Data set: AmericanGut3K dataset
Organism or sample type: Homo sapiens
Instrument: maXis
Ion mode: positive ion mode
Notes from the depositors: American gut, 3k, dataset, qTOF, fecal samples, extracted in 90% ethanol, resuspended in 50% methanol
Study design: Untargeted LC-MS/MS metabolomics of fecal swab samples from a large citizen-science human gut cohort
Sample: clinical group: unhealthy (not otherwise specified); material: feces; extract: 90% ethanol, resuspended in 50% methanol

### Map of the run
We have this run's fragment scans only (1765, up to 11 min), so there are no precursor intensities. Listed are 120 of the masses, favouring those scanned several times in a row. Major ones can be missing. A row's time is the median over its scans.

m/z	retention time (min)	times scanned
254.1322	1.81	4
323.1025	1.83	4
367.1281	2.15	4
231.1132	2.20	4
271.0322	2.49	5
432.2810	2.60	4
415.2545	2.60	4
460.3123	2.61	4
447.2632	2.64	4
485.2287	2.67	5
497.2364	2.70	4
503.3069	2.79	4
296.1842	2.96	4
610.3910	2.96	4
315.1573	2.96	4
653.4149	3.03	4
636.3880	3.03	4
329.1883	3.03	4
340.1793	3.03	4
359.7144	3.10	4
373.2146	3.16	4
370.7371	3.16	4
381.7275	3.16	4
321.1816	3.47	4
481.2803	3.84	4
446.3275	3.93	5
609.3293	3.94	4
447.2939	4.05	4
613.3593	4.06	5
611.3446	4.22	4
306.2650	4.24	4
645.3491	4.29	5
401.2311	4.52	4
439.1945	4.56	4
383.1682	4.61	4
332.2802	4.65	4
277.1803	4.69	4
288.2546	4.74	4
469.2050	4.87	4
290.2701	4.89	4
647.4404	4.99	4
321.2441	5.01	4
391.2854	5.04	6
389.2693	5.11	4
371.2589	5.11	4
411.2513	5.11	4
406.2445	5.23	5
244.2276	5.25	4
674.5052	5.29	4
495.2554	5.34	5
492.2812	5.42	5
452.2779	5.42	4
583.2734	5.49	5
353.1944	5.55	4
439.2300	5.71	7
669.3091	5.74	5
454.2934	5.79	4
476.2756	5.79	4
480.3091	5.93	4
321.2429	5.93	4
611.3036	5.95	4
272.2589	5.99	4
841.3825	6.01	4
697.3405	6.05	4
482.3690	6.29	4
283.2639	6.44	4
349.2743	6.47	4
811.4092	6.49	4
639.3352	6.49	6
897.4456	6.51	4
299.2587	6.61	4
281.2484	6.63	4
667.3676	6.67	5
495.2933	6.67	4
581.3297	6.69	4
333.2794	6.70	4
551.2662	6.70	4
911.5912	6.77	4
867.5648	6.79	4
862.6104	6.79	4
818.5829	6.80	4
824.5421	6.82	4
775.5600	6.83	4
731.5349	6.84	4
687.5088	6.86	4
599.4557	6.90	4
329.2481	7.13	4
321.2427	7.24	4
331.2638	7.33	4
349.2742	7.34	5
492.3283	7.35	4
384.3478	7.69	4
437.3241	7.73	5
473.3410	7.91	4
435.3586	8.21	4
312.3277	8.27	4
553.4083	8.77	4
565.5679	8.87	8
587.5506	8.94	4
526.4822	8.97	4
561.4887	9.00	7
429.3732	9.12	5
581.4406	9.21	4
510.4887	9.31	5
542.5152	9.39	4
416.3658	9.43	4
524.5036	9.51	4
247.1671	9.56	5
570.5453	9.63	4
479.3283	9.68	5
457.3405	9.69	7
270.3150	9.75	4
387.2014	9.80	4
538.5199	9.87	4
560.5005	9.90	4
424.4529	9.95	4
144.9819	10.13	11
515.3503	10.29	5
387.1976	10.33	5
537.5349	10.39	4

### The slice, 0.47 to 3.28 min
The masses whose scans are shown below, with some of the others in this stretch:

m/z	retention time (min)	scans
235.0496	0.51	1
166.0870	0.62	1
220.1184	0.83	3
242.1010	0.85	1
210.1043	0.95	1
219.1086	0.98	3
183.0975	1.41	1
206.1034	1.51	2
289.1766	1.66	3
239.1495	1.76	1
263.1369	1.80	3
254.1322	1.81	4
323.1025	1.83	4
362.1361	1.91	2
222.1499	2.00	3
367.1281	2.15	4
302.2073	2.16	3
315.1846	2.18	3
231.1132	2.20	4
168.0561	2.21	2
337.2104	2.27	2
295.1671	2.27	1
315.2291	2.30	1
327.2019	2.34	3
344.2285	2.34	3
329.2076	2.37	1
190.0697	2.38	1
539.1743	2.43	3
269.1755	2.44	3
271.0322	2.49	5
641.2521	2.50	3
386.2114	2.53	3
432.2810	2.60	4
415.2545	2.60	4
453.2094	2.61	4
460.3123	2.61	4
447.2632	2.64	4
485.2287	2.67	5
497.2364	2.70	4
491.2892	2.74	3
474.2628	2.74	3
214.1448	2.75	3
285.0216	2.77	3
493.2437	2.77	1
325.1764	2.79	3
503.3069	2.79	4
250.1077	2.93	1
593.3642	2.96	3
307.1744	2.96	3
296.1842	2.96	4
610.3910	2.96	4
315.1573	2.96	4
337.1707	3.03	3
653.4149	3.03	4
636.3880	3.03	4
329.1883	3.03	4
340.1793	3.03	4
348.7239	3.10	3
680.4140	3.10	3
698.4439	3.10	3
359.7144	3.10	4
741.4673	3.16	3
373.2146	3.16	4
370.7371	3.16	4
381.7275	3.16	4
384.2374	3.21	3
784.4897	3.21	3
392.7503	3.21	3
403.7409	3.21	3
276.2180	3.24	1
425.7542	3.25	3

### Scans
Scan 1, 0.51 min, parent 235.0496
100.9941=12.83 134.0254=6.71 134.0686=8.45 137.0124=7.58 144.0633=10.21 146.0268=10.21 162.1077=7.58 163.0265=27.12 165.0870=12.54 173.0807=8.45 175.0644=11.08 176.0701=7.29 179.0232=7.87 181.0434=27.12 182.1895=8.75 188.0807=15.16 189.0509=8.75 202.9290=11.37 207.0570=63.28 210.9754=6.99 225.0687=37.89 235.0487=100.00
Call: Reads as metal adduct ion. A better scan would help confirm this. (p = 0.84)

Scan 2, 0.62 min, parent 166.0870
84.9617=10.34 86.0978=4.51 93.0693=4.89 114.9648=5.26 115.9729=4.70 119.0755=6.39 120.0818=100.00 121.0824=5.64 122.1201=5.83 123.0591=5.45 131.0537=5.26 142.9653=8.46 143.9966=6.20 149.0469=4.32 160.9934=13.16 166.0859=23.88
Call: Tentative composition C9H12NO2+. A better scan would help confirm this.

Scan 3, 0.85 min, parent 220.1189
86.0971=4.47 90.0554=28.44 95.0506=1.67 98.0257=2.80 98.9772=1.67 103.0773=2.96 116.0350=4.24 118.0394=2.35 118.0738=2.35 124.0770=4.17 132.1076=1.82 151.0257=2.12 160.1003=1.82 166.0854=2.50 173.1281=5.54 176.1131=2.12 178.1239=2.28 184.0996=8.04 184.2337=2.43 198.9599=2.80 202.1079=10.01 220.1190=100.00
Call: [M+H]+ of C9H17NO5; best candidate, uncertain: pantothenic acid, CC(C)(CO)C(O)C(=O)NCCC(=O)O. A better scan would help confirm this. (p = 0.53).
Possible structures for C9H17NO5 [M+H]+ (probability):
pantothenic acid, CC(C)(CO)C(O)C(=O)NCCC(=O)O: 0.53
other: 0.47

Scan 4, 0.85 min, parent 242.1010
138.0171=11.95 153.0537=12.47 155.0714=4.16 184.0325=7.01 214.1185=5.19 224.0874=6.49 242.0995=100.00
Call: Elutes with scan 3, and the two masses fit one molecule, C9H17NO5, as [M+H]+ there and [M+Na]+ here. The ion is then C9H17NNaO5+.

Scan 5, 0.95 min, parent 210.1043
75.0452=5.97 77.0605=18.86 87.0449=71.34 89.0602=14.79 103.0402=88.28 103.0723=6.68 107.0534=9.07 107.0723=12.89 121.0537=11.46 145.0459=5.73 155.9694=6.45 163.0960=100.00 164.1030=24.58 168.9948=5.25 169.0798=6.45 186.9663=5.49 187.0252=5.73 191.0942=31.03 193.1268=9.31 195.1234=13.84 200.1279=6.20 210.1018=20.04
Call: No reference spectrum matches. Formula: undetermined.

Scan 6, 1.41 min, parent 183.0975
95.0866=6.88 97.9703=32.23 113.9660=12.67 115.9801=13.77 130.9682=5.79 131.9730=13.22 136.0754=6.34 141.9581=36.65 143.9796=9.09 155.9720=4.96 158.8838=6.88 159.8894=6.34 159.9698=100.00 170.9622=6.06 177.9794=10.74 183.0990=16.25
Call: Reads as inorganic or metal-containing ion. (p = 0.80)

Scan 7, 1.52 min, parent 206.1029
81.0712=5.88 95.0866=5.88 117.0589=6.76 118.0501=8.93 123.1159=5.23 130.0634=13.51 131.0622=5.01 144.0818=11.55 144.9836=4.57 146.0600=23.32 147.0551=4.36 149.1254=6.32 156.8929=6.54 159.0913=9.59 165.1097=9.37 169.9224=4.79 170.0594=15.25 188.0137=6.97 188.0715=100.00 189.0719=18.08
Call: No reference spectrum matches. Formula: undetermined. Low-mass fragments fit 159.0913 C10H11N2+, 118.0501 C4H8NO3+.

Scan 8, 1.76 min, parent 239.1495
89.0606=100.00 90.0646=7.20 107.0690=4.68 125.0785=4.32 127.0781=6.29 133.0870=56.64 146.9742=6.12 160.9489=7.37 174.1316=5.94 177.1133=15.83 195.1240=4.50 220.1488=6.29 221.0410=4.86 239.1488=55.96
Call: The ion is C10H23O6+. A better scan would help confirm this.

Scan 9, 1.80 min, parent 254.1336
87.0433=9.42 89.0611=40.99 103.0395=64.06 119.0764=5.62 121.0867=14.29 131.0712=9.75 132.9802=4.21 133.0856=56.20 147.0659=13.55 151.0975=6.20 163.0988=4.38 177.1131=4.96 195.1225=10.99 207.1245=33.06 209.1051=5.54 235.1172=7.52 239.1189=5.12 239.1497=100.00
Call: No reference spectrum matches. Formula: undetermined. Low-mass fragments fit 103.0395 C4H7O3+, 87.0433 C4H7O2+.

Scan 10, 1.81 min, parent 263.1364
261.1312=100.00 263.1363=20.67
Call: Tentative composition C12H20N2NaO3+. Another ion of the same compound would help confirm this.

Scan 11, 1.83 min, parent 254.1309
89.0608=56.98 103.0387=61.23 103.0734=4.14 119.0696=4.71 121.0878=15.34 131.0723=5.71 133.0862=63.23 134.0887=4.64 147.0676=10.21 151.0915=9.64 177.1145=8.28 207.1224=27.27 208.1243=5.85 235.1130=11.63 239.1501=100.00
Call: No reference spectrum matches. Formula: undetermined.

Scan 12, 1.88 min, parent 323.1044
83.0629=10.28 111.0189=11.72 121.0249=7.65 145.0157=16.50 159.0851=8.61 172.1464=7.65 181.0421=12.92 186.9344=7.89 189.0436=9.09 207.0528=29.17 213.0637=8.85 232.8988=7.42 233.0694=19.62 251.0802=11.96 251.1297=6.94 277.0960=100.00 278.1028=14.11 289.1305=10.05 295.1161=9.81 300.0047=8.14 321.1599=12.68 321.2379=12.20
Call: Likely formula C18H14N2O4 ([M+H]+, ion C18H15N2O4+). A better scan would help confirm this. (p = 0.72)

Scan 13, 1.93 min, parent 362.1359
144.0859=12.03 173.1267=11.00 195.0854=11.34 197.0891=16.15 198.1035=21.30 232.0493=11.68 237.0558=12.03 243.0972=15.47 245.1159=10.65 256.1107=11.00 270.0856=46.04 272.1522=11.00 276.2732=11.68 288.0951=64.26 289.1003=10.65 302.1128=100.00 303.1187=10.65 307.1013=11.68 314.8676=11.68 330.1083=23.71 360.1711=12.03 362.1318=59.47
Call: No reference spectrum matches. Ranked ion formulas (unconfirmed): C13H26NNaO7P+, score 0.08. Mass differences fit CH4O to 330.1083, C2H4O2 to 302.1128.

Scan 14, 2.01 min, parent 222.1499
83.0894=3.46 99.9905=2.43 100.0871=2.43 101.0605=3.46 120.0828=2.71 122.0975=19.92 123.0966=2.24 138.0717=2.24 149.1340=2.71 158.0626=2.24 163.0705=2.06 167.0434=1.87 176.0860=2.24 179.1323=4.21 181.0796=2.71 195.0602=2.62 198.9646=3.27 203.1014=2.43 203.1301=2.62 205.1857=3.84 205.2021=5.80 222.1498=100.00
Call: Tentative composition C13H20NO2+. A better scan would help confirm this.

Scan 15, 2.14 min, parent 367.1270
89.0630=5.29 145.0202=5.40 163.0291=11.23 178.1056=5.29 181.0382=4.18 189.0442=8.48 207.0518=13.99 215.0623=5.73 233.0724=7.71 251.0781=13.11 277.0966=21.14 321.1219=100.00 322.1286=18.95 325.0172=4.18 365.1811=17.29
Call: Likely formula C20H18N2O5 ([M+H]+, ion C20H19N2O5+). A better scan would help confirm this. (p = 0.74)

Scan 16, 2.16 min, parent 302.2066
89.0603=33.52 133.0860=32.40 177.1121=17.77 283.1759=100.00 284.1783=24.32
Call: Probably not a sample metabolite as such: magnesium adduct ion, MgC16H31O2Na+. (p = 0.53)

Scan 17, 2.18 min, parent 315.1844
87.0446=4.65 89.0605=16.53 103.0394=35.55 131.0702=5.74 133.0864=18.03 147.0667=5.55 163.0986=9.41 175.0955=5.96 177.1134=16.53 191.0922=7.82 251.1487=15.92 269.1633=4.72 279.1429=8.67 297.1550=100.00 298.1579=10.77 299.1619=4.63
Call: Probably not a sample metabolite as such: magnesium adduct ion, MgC15H31O3S+. (p = 0.50)

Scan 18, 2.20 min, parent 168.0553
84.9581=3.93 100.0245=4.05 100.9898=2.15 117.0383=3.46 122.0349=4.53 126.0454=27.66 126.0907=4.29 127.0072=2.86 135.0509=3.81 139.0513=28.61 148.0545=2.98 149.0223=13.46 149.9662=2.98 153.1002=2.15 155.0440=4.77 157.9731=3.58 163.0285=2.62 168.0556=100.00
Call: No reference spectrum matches. Formula: undetermined. Mass differences fit C2H2O to 126.0454.

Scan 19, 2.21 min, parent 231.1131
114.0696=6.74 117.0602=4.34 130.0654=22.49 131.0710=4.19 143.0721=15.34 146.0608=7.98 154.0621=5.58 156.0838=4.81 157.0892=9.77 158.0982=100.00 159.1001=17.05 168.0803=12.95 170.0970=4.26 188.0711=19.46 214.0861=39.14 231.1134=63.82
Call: Assigned product ions: 214.0861 C13H12NO2+, 188.0711 C11H10NO2+, 168.0803 C12H10N+, 130.0654 C9H8N+. [M+H]+ of C13H14N2O2, probably Tetrahydroharman-3-carboxylic acid, CC1NC(C(=O)O)Cc2c1[nH]c1ccccc21.

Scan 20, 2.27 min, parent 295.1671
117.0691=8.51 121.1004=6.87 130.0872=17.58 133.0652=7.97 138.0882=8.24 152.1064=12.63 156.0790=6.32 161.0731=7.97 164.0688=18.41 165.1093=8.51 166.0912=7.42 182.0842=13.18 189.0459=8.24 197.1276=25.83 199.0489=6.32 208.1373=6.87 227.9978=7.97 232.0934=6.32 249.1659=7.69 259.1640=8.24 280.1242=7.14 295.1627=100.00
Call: Tentative composition C15H23N2O4+. A better scan would help confirm this.

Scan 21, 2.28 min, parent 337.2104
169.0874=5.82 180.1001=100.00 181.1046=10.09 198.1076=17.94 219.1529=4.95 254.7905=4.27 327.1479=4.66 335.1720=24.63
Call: The ion is C16H30N2NaO4+. A better scan would help confirm this. (p = 0.91)

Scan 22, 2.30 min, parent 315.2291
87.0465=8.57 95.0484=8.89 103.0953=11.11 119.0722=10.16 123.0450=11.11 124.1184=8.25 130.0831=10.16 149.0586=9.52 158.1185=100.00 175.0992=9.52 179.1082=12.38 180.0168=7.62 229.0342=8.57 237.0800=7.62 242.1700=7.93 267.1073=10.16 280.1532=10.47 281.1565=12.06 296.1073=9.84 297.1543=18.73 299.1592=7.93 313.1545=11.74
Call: Tentative composition C16H31N2O4+. A better scan would help confirm this.

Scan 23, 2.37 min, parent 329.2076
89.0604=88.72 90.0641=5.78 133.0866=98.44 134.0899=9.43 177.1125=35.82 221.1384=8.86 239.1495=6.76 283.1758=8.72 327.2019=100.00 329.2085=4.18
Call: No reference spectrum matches. Formula: undetermined. Low-mass fragments fit 89.0604 C4H9O2+.

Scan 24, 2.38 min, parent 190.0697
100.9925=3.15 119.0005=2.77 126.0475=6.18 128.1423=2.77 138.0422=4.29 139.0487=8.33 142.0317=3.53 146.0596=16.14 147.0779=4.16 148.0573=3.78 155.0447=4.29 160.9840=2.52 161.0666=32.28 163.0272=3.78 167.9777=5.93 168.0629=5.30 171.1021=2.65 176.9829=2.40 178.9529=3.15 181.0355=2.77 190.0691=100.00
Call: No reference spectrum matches. Formula: undetermined.

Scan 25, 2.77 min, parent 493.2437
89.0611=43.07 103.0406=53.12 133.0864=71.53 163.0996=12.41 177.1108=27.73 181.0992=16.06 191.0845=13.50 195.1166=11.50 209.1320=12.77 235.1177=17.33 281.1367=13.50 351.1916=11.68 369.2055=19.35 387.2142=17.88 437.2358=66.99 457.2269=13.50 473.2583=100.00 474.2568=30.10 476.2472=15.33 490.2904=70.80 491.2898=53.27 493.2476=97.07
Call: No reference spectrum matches. Formula: undetermined.

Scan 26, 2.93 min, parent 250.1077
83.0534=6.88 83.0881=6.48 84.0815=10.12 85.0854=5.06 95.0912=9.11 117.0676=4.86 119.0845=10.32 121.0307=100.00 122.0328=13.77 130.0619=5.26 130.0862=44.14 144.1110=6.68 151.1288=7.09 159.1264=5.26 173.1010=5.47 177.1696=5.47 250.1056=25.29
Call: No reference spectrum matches. Formula: undetermined. Low-mass fragments fit 119.0845 C9H11+, 84.0815 C5H10N+.

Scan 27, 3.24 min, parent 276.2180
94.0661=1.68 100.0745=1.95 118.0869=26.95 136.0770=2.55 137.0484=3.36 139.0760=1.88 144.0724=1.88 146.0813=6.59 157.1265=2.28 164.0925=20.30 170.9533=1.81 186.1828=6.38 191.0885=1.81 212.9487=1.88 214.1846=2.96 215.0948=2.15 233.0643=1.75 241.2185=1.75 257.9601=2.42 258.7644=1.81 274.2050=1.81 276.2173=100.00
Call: Likely formula C14H29NO4 ([M+H]+, ion C14H30NO4+). A better scan would help confirm this. (p = 0.84)

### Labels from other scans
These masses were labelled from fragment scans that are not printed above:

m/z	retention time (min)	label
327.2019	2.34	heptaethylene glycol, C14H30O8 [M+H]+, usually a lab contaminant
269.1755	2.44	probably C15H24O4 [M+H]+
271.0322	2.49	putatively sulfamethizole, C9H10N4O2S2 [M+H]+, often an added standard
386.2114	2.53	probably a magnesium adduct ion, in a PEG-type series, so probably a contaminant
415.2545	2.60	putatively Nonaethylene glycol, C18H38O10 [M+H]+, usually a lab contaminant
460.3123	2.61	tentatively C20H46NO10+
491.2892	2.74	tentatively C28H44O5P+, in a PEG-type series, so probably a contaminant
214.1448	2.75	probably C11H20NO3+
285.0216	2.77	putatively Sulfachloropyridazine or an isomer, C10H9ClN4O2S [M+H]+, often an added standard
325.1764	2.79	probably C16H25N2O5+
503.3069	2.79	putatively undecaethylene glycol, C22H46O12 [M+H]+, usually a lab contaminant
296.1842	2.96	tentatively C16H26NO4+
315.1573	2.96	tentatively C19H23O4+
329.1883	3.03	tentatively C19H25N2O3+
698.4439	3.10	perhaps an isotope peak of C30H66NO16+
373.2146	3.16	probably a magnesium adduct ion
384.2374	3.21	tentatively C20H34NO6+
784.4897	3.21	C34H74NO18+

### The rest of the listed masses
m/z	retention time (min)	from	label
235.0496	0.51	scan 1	probably a metal adduct ion
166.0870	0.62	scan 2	tentatively C9H12NO2+
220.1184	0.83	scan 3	tentatively pantothenic acid, C9H17NO5 [M+H]+
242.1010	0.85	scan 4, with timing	probably [M+Na]+ of the molecule that gives 220.1184 (tentatively pantothenic acid)
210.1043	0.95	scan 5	unknown
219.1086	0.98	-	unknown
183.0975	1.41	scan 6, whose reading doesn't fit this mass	unknown
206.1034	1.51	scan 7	unknown
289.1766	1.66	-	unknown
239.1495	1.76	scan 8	probably C10H23O6+
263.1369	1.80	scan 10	tentatively C12H20N2NaO3+
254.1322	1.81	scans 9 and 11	unknown
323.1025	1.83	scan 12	probably C18H14N2O4 [M+H]+
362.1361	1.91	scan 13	unknown
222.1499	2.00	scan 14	tentatively C13H20NO2+
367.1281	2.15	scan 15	probably C20H18N2O5 [M+H]+
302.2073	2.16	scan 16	probably a magnesium adduct ion
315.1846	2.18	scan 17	probably a magnesium adduct ion, in a PEG-type series, so probably a contaminant
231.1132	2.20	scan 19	likely Tetrahydroharman-3-carboxylic acid, C13H14N2O2 [M+H]+
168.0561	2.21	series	likely an ethoxylated polymer, one of a series with steps of C2H4O
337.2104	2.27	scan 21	probably C16H30N2NaO4+
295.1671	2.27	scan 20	tentatively C15H23N2O4+
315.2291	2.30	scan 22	tentatively C16H31N2O4+
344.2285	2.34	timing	probably [M+NH4]+ of the molecule that gives 327.2019 (heptaethylene glycol), usually a lab contaminant
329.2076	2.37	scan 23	unknown
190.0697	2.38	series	likely an ethoxylated polymer, one of a series with steps of C2H4O
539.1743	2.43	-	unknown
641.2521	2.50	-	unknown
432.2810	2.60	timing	probably [M+NH4]+ of the molecule that gives 415.2545 (putatively Nonaethylene glycol), usually a lab contaminant
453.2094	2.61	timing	probably [M+K]+ of the molecule that gives 415.2545 (putatively Nonaethylene glycol), usually a lab contaminant
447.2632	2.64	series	likely an ethoxylated polymer, one of a series with steps of C2H4O
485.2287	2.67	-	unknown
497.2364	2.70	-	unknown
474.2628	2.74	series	likely an ethoxylated polymer, one of a series with steps of C2H4O
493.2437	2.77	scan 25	unknown
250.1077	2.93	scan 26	unknown
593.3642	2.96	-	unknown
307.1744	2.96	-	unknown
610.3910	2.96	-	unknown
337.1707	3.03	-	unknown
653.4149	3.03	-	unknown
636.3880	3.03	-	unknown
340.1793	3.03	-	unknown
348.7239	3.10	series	likely an ethoxylated polymer, one of a series with steps of C2H4O
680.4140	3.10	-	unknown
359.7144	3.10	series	likely an ethoxylated polymer, one of a series with steps of C2H4O
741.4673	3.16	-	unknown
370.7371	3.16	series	likely an ethoxylated polymer, one of a series with steps of C2H4O
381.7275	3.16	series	likely an ethoxylated polymer, one of a series with steps of C2H4O
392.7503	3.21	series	likely an ethoxylated polymer, one of a series with steps of C2H4O
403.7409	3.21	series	likely an ethoxylated polymer, one of a series with steps of C2H4O
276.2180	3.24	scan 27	probably C14H29NO4 [M+H]+
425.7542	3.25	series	likely an ethoxylated polymer, one of a series with steps of C2H4O

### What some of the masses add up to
- At 0.83 min, 2 masses probably come from one molecule, tentatively pantothenic acid (C9H17NO5): 220.1184 [M+H]+ and 242.1010 [M+Na]+.
- At 2.34 min, 2 masses probably come from one molecule, heptaethylene glycol (C14H30O8), usually a lab contaminant: 327.2019 [M+H]+ and 344.2285 [M+NH4]+.
- At 2.60 min, 3 masses probably come from one molecule, putatively Nonaethylene glycol (C18H38O10), usually a lab contaminant: 415.2545 [M+H]+, 432.2810 [M+NH4]+ and 453.2094 [M+K]+.